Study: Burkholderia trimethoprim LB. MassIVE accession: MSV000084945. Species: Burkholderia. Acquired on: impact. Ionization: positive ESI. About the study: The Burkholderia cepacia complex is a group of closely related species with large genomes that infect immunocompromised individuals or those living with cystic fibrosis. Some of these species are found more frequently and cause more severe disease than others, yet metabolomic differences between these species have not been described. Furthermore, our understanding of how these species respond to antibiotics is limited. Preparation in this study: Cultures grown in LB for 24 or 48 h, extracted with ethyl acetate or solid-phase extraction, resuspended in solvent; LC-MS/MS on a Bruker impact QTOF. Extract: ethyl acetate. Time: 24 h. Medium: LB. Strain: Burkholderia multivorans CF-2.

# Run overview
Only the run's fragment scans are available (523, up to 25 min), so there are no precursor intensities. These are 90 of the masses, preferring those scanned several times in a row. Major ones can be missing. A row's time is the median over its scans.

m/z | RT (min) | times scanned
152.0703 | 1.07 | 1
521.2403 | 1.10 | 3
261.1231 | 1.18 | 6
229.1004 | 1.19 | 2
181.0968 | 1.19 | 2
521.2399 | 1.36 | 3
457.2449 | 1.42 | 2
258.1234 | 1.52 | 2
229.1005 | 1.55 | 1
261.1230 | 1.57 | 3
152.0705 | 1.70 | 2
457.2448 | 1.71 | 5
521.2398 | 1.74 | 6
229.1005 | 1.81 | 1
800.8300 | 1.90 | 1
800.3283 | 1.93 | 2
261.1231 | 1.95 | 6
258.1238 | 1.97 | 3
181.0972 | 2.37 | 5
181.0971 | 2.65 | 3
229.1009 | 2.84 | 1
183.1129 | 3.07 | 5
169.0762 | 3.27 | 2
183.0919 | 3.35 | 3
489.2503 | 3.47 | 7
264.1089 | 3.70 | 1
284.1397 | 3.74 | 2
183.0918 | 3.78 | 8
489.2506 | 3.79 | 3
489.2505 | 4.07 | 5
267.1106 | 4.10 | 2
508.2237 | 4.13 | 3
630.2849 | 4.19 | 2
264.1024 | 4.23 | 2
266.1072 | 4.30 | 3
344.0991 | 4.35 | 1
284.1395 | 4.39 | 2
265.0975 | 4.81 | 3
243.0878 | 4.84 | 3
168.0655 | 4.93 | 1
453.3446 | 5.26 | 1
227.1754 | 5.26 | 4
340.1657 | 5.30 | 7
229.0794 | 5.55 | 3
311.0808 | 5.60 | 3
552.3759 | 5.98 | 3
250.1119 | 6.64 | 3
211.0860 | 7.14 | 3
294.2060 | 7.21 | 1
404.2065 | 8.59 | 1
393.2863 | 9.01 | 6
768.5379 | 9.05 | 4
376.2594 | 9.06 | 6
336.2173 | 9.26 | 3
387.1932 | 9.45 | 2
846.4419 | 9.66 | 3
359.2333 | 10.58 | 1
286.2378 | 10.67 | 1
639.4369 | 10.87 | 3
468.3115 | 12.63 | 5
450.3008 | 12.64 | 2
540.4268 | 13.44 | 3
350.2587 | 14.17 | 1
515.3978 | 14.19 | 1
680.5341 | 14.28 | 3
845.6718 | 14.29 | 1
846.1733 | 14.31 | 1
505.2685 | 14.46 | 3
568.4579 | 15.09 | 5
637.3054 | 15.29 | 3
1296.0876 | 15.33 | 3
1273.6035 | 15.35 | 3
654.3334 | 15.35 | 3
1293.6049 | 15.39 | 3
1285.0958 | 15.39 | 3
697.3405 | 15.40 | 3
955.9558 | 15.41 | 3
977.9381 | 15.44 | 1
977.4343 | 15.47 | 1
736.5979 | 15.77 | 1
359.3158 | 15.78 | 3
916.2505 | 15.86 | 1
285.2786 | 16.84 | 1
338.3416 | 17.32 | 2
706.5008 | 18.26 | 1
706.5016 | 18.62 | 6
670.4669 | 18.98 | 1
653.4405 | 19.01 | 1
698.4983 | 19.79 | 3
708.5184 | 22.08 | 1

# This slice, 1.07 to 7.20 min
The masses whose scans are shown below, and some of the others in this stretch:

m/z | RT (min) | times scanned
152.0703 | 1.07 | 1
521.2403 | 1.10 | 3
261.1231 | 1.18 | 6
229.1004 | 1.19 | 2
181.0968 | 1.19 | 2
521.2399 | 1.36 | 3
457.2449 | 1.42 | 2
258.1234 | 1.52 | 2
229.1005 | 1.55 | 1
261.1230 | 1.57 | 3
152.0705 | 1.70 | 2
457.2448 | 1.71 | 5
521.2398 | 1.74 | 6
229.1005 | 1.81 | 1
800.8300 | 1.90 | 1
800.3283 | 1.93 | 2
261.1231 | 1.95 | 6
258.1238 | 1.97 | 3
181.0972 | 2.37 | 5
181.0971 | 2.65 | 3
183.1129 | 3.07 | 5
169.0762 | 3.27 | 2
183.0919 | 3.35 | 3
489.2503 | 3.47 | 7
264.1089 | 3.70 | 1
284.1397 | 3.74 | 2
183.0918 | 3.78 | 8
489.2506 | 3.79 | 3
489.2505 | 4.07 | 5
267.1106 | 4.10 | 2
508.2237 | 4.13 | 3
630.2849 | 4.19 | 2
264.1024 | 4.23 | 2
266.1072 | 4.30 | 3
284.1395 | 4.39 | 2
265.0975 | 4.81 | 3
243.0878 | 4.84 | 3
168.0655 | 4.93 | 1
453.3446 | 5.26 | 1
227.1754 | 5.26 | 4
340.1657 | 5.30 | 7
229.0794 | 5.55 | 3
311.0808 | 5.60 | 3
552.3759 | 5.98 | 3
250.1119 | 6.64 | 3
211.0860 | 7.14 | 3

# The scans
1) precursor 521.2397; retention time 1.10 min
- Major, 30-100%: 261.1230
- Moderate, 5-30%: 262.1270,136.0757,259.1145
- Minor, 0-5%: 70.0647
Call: Ion formula C28H33N4O6+; adduct and structure open. (p = 1.00). Likely class: Carboxylic acids and derivatives.
Peak formulas, by exact mass: 261.1230 = C14H17N2O3+ | 136.0757 = C8H10NO+ | 70.0647 = C4H8N+

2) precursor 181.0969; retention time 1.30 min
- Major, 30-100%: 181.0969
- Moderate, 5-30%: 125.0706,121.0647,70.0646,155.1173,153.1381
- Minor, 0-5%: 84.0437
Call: Ion formula C9H13N2O2+; adduct and structure open. May be an in-source fragment. (p = 0.99).
Peak formulas, by exact mass: 181.0969 = C9H13N2O2+ precursor | 125.0706 = C6H9N2O+ (C3H4O lost) | 121.0647 = C8H9O+ (CH4N2O lost) | 84.0437 = C4H6NO+ (C5H7NO lost) | 70.0646 = C4H8N+

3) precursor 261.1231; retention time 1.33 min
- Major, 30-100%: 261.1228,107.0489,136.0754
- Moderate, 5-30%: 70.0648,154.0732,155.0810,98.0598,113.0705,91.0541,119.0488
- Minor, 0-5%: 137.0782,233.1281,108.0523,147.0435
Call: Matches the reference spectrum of cyclo(tyrosyl-prolyl). Formula C14H16N2O3, ion [M+H]+, structure O=C1C(Cc2ccc(O)cc2)N=C(O)C2CCCN12.
Peak formulas, by exact mass: 261.1228 = C14H17N2O3+ precursor | 233.1281 = C13H17N2O2+ (CO lost) | 155.0810 = C7H11N2O2+ | 154.0732 = C7H10N2O2+• | 147.0435 = C9H7O2+ | 136.0754 = C8H10NO+ tyrosine immonium | 119.0488 = C8H7O+ | 113.0705 = C5H9N2O+ | 107.0489 = C7H7O+ hydroxybenzyl | 98.0598 = C5H8NO+ | 91.0541 = C7H7+ benzyl/tropylium | 70.0648 = C4H8N+ pyrrolinium (proline/pyrrolidine immonium)

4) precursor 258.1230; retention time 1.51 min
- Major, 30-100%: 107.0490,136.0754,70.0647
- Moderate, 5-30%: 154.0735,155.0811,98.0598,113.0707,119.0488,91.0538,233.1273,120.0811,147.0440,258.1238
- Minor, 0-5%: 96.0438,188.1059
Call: Ion formula C14H16N3O2+; adduct and structure open. (p = 0.96).
Peak formulas, by exact mass: 258.1238 = C14H16N3O2+ precursor | 188.1059 = C12H14NO+ (C2H2N2O lost) | 155.0811 = C7H11N2O2+ | 154.0735 = C7H10N2O2+• | 147.0440 = C9H7O2+ | 136.0754 = C8H10NO+ | 120.0811 = C8H10N+ | 119.0488 = C8H7O+ | 113.0707 = C5H9N2O+ | 107.0490 = C7H7O+ | 98.0598 = C5H8NO+ | 96.0438 = C5H6NO+ | 91.0538 = C7H7+ | 70.0647 = C4H8N+

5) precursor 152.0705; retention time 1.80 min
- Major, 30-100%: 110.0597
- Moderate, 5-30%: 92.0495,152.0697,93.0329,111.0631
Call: Likely formula C8H9NO2 ([M+H]+, ion C8H10NO2+). (p = 0.97).
Peak formulas, by exact mass: 152.0697 = C8H10NO2+ precursor | 110.0597 = C6H8NO+ (C2H2O lost) | 93.0329 = C6H5O+ (C2H5NO lost) | 92.0495 = C6H6N+ (C2H4O2 lost)
Structure candidates for C8H9NO2 [M+H]+, most likely first: 43% Acetaminophen, CC(=O)Nc1ccc(O)cc1 | 18% 2-Acetamidophenol, CC(=O)Nc1ccccc1O | 39% something else

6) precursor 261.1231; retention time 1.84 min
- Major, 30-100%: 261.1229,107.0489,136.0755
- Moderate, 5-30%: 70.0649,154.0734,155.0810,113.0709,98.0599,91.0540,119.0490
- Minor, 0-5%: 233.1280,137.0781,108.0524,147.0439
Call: Putatively cyclo(tyrosyl-prolyl) (C14H16N2O3, [M+H]+): O=C1C(Cc2ccc(O)cc2)N=C(O)C2CCCN12.
Peak formulas, by exact mass: 261.1229 = C14H17N2O3+ precursor | 233.1280 = C13H17N2O2+ (CO lost) | 155.0810 = C7H11N2O2+ | 154.0734 = C7H10N2O2+• | 147.0439 = C9H7O2+ | 136.0755 = C8H10NO+ tyrosine immonium | 119.0490 = C8H7O+ | 113.0709 = C5H9N2O+ | 107.0489 = C7H7O+ hydroxybenzyl | 98.0599 = C5H8NO+ | 91.0540 = C7H7+ benzyl/tropylium | 70.0649 = C4H8N+ pyrrolinium (proline/pyrrolidine immonium)

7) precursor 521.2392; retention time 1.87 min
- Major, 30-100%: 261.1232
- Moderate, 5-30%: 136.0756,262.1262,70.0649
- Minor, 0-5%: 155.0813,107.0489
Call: Ion formula C28H33N4O6+; adduct and structure open. (p = 1.00).
Peak formulas, by exact mass: 261.1232 = C14H17N2O3+ | 155.0813 = C7H11N2O2+ | 136.0756 = C8H10NO+ | 107.0489 = C7H7O+ | 70.0649 = C4H8N+

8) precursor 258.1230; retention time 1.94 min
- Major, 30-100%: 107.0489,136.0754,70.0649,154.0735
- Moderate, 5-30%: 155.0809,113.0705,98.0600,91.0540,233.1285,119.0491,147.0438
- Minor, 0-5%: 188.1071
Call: Ion formula C14H16N3O2+; adduct and structure open. (p = 0.96).
Peak formulas, by exact mass: 188.1071 = C12H14NO+ (C2H2N2O lost) | 155.0809 = C7H11N2O2+ | 154.0735 = C7H10N2O2+• | 147.0438 = C9H7O2+ | 136.0754 = C8H10NO+ | 119.0491 = C8H7O+ | 113.0705 = C5H9N2O+ | 107.0489 = C7H7O+ | 98.0600 = C5H8NO+ | 91.0540 = C7H7+ | 70.0649 = C4H8N+

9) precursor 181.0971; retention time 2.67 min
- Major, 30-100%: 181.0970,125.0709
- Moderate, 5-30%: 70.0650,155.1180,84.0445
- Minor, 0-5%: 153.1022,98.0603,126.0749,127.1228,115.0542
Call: Ion formula C9H13N2O2+; adduct and structure open. (p = 0.99).
Peak formulas, by exact mass: 181.0970 = C9H13N2O2+ precursor | 153.1022 = C8H13N2O+ (CO lost) | 125.0709 = C6H9N2O+ (C3H4O lost) | 98.0603 = C5H8NO+ (C4H5NO lost) | 84.0445 = C4H6NO+ (C5H7NO lost) | 70.0650 = C4H8N+

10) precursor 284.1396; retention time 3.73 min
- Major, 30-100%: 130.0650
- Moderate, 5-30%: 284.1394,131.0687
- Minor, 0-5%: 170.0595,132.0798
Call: [M+H]+, C16H17N3O2, O=C1NC(Cc2c[nH]c3ccccc23)C(=O)N2CCCC12, cyclo(L-Trp-L-Pro) [level 2].
Peak formulas, by exact mass: 284.1394 = C16H18N3O2+ precursor | 170.0595 = C11H8NO+ | 132.0798 = C9H10N+ | 130.0650 = C9H8N+ indolylmethyl (quinolinium)

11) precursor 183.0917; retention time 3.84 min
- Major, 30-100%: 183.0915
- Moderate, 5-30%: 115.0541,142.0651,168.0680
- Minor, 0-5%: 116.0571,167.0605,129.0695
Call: C12H10N2, seen as [M+H]+; assigned to Harman, Cc1nccc2c1[nH]c1ccccc12. (p = 0.93).
Peak formulas, by exact mass: 183.0915 = C12H11N2+ precursor | 168.0680 = C11H8N2+• | 167.0605 = C11H7N2+ (CH4 lost) | 142.0651 = C10H8N+ (C2H3N lost) | 129.0695 = C10H9+ (C2H2N2 lost) | 115.0541 = C9H7+ (C3H4N2 lost)
Structure candidates for C12H10N2 [M+H]+, most likely first: 93% Harman, Cc1nccc2c1[nH]c1ccccc12 | 7% something else

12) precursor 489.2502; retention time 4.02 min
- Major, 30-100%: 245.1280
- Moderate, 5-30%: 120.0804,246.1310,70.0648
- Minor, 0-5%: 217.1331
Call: Ion formula C28H33N4O4+; adduct and structure open. (p = 1.00). Likely class: Carboxylic acids and derivatives.
Peak formulas, by exact mass: 245.1280 = C14H17N2O2+ | 217.1331 = C13H17N2O+ | 120.0804 = C8H10N+ | 70.0648 = C4H8N+

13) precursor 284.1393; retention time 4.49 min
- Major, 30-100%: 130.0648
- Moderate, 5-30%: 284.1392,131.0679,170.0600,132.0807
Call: Level 2: cyclo(L-Trp-L-Pro) | C16H17N3O2 | [M+H]+ | O=C1NC(Cc2c[nH]c3ccccc23)C(=O)N2CCCC12.
Peak formulas, by exact mass: 284.1392 = C16H18N3O2+ precursor | 170.0600 = C11H8NO+ | 132.0807 = C9H10N+ | 130.0648 = C9H8N+ indolylmethyl (quinolinium)

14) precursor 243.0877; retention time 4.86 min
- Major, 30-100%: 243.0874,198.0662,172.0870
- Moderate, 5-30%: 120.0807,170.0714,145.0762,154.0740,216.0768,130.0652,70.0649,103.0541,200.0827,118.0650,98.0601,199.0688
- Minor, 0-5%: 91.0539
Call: Formula C12H10N4O2, ion [M+H]+. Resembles lumichrome (Cc1cc2nc3nc(O)nc(O)c3nc2cc1C) but not peak for peak; possibly an isomer.
Peak formulas, by exact mass: 243.0874 = C12H11N4O2+ precursor | 216.0768 = C11H10N3O2+ (HCN lost) | 198.0662 = C11H8N3O+ (CH3NO lost) | 172.0870 = C10H10N3+ (C2HNO2 lost) | 170.0714 = C10H8N3+ (C2H3NO2 lost) | 145.0762 = C9H9N2+ (C3H2N2O2 lost) | 130.0652 = C9H8N+ | 118.0650 = C8H8N+ | 103.0541 = C8H7+

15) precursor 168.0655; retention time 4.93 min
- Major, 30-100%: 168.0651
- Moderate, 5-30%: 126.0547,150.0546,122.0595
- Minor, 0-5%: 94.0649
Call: Likely formula C8H9NO3 ([M+H]+, ion C8H10NO3+). (p = 0.99).
Peak formulas, by exact mass: 168.0651 = C8H10NO3+ precursor | 150.0546 = C8H8NO2+ (H2O lost) | 126.0547 = C6H8NO2+ (C2H2O lost) | 122.0595 = C7H8NO+ (CH2O2 lost) | 94.0649 = C6H8N+ (C2H2O3 lost)

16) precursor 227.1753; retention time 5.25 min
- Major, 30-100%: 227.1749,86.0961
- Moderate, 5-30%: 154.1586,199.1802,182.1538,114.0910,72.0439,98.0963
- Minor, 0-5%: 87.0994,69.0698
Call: Ion formula C12H23N2O2+; adduct and structure open. (p = 1.00).
Peak formulas, by exact mass: 227.1749 = C12H23N2O2+ precursor | 199.1802 = C11H23N2O+ (CO lost) | 182.1538 = C11H20NO+ (CH3NO lost) | 154.1586 = C10H20N+ (C2H3NO2 lost) | 114.0910 = C6H12NO+ | 98.0963 = C6H12N+ | 86.0961 = C5H12N+ | 72.0439 = C3H6NO+ | 69.0698 = C5H9+

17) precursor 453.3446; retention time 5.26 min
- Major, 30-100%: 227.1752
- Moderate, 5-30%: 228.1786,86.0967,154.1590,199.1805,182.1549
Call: Ion formula C24H45N4O4+; adduct and structure open. (p = 1.00).
Peak formulas, by exact mass: 227.1752 = C12H23N2O2+ | 199.1805 = C11H23N2O+ | 154.1590 = C10H20N+ | 86.0967 = C5H12N+

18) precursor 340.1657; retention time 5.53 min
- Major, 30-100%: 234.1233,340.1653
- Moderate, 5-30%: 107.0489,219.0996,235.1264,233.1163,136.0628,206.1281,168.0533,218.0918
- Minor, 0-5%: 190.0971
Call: Likely formula C19H21N3O3 ([M+H]+, ion C19H22N3O3+). (p = 0.81).
Peak formulas, by exact mass: 340.1653 = C19H22N3O3+ precursor | 234.1233 = C12H16N3O2+ | 233.1163 = C14H17O3+ | 219.0996 = C11H13N3O2+• | 218.0918 = C11H12N3O2+ | 206.1281 = C11H16N3O+ | 190.0971 = C10H12N3O+ | 136.0628 = C7H8N2O+• | 107.0489 = C7H7O+

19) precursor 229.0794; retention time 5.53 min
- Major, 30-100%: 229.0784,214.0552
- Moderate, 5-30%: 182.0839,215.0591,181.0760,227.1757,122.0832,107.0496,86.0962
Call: Likely formula C13H12N2S ([M+H]+, ion C13H13N2S+). (p = 0.90).
Peak formulas, by exact mass: 229.0784 = C13H13N2S+ precursor | 214.0552 = C12H10N2S+• | 182.0839 = C12H10N2+• | 181.0760 = C12H9N2+ (CH4S lost)
Structure candidates for C13H12N2S [M+H]+, most likely first: 21% 1-methylsulfanyl-9H-carbazol-2-amine, CSc1c(N)ccc2c1[nH]c1ccccc12 | 12% 1-methyl-4-methylthio-beta-carboline, CSc1cnc(C)c2[nH]c3ccccc3c12 | 5% 10-methyl-3-phenothiazinamine, CN1c2ccccc2Sc2cc(N)ccc21 | 62% something else

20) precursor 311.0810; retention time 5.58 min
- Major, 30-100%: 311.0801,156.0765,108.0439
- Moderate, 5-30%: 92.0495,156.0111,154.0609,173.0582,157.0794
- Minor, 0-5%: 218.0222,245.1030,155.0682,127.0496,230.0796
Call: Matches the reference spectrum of Sulfadimethoxine. Formula C12H14N4O4S, ion [M+H]+, structure COc1cc(NS(=O)(=O)c2ccc(N)cc2)nc(OC)n1. The isomer Sulfadoxine (COc1ncnc(NS(=O)(=O)c2ccc(N)cc2)c1OC) fits about as well.
Peak formulas, by exact mass: 311.0801 = C12H15N4O4S+ precursor | 245.1030 = C12H13N4O2+ (H2O2S lost) | 218.0222 = C6H8N3O4S+ (C6H7N lost) | 173.0582 = C9H7N3O+• | 156.0765 = C6H10N3O2+ | 156.0111 = C6H6NO2S+ | 154.0609 = C6H8N3O2+ | 127.0496 = C5H7N2O2+ | 108.0439 = C6H6NO+ | 92.0495 = C6H6N+

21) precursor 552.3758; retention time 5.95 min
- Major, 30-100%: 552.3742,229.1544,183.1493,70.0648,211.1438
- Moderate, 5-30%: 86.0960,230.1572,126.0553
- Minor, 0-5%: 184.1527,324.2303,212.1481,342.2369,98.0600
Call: Likely formula C28H49N5O6 ([M+H]+, ion C28H50N5O6+). (p = 0.97).
Peak formulas, by exact mass: 552.3742 = C28H50N5O6+ precursor | 342.2369 = C17H32N3O4+ | 229.1544 = C11H21N2O3+ | 211.1438 = C11H19N2O2+ | 183.1493 = C10H19N2O+ | 126.0553 = C6H8NO2+ | 98.0600 = C5H8NO+ | 86.0960 = C5H12N+ | 70.0648 = C4H8N+
Structure candidates for C28H49N5O6 [M+H]+, most likely first: 33% CC(C)CC(N)C(=O)N1CCCC1C(=O)NC(CC(C)C)C(=O)N1CCCC1C(=O)NC(CC(C)C)C(=O)O | 10% CCC(C)C(N)C(=O)N1CCCC1C(=O)NC(C(=O)N1CCCC1C(=O)NC(C(=O)O)C(C)CC)C(C)CC (in silico) | 57% something else

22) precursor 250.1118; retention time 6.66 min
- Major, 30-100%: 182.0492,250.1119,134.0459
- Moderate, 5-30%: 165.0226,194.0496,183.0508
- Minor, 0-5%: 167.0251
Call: Likely formula C11H15N5S ([M+H]+, ion C11H16N5S+). (p = 0.98).
Peak formulas, by exact mass: 250.1119 = C11H16N5S+ precursor | 194.0496 = C7H8N5S+ (C4H8 lost) | 182.0492 = C6H8N5S+ (C5H8 lost) | 165.0226 = C6H5N4S+ (C5H11N lost) | 134.0459 = C5H4N5+
Structure candidates for C11H15N5S [M+H]+, most likely first: 34% N-(3-methylbut-2-enyl)-2-methylsulfanyl-7H-purin-6-amine, CSc1nc(NCC=C(C)C)c2[nH]cnc2n1 | 66% something else

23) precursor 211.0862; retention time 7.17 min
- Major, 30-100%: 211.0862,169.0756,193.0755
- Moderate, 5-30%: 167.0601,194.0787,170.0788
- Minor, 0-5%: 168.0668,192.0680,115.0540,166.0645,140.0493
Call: [M+H]+, C13H10N2O, CC(=O)c1nccc2c1[nH]c1ccccc12, 1-acetyl beta carboline [level 2].
Peak formulas, by exact mass: 211.0862 = C13H11N2O+ precursor | 193.0755 = C13H9N2+ (H2O lost) | 169.0756 = C11H9N2+ (C2H2O lost) | 167.0601 = C11H7N2+ (C2H4O lost) | 166.0645 = C12H8N+ (CH3NO lost)

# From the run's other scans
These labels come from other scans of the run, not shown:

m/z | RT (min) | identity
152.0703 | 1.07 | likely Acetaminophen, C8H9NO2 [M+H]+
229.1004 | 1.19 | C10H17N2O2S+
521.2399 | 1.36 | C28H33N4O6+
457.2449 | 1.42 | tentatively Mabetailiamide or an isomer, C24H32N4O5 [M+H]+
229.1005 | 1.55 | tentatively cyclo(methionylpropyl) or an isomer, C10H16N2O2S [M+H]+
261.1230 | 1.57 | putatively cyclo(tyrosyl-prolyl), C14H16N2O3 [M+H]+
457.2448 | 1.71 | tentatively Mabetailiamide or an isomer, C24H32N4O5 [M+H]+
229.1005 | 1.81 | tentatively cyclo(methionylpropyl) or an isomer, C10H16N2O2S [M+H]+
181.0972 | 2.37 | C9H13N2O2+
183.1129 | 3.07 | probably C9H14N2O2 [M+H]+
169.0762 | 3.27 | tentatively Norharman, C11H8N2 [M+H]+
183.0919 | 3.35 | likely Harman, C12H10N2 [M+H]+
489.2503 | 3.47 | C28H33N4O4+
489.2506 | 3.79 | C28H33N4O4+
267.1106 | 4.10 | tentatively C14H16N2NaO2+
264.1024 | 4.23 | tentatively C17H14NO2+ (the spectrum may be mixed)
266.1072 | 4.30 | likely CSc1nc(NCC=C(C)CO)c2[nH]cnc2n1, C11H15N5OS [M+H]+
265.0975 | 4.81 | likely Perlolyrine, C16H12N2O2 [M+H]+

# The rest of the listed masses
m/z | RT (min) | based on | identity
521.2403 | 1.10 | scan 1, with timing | probably [2M+H]+ of the molecule that gives 261.1231 (putatively cyclo(tyrosyl-prolyl))
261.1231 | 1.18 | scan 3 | putatively cyclo(tyrosyl-prolyl), C14H16N2O3 [M+H]+
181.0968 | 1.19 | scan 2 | C9H13N2O2+
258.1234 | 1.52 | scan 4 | C14H16N3O2+
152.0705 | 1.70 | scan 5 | probably C8H9NO2 [M+H]+
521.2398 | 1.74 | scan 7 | C28H33N4O6+
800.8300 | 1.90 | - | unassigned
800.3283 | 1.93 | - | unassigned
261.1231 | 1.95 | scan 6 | putatively cyclo(tyrosyl-prolyl), C14H16N2O3 [M+H]+
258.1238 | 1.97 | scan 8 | C14H16N3O2+
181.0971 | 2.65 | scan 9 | C9H13N2O2+
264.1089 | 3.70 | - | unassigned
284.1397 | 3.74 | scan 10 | putatively cyclo(L-Trp-L-Pro), C16H17N3O2 [M+H]+
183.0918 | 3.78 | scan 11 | Harman, C12H10N2 [M+H]+
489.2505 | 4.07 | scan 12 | C28H33N4O4+
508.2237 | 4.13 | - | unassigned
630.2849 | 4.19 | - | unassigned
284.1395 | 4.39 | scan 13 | putatively cyclo(L-Trp-L-Pro), C16H17N3O2 [M+H]+
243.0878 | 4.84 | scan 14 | tentatively lumichrome or an isomer, C12H10N4O2 [M+H]+
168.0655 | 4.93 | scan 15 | probably C8H9NO3 [M+H]+
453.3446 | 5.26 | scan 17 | C24H45N4O4+
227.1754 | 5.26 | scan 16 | C12H23N2O2+
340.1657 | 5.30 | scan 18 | probably C19H21N3O3 [M+H]+
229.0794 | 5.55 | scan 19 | probably C13H12N2S [M+H]+
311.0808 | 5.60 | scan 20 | putatively Sulfadimethoxine or an isomer, C12H14N4O4S [M+H]+, often an added standard
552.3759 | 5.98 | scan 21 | probably C28H49N5O6 [M+H]+
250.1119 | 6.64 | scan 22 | probably C11H15N5S [M+H]+
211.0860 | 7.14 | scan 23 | putatively 1-acetyl beta carboline, C13H10N2O [M+H]+

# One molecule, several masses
- At 1.18 min, 2 masses probably come from one molecule, putatively cyclo(tyrosyl-prolyl) (C14H16N2O3): 261.1231 [M+H]+ and 521.2403 [2M+H]+.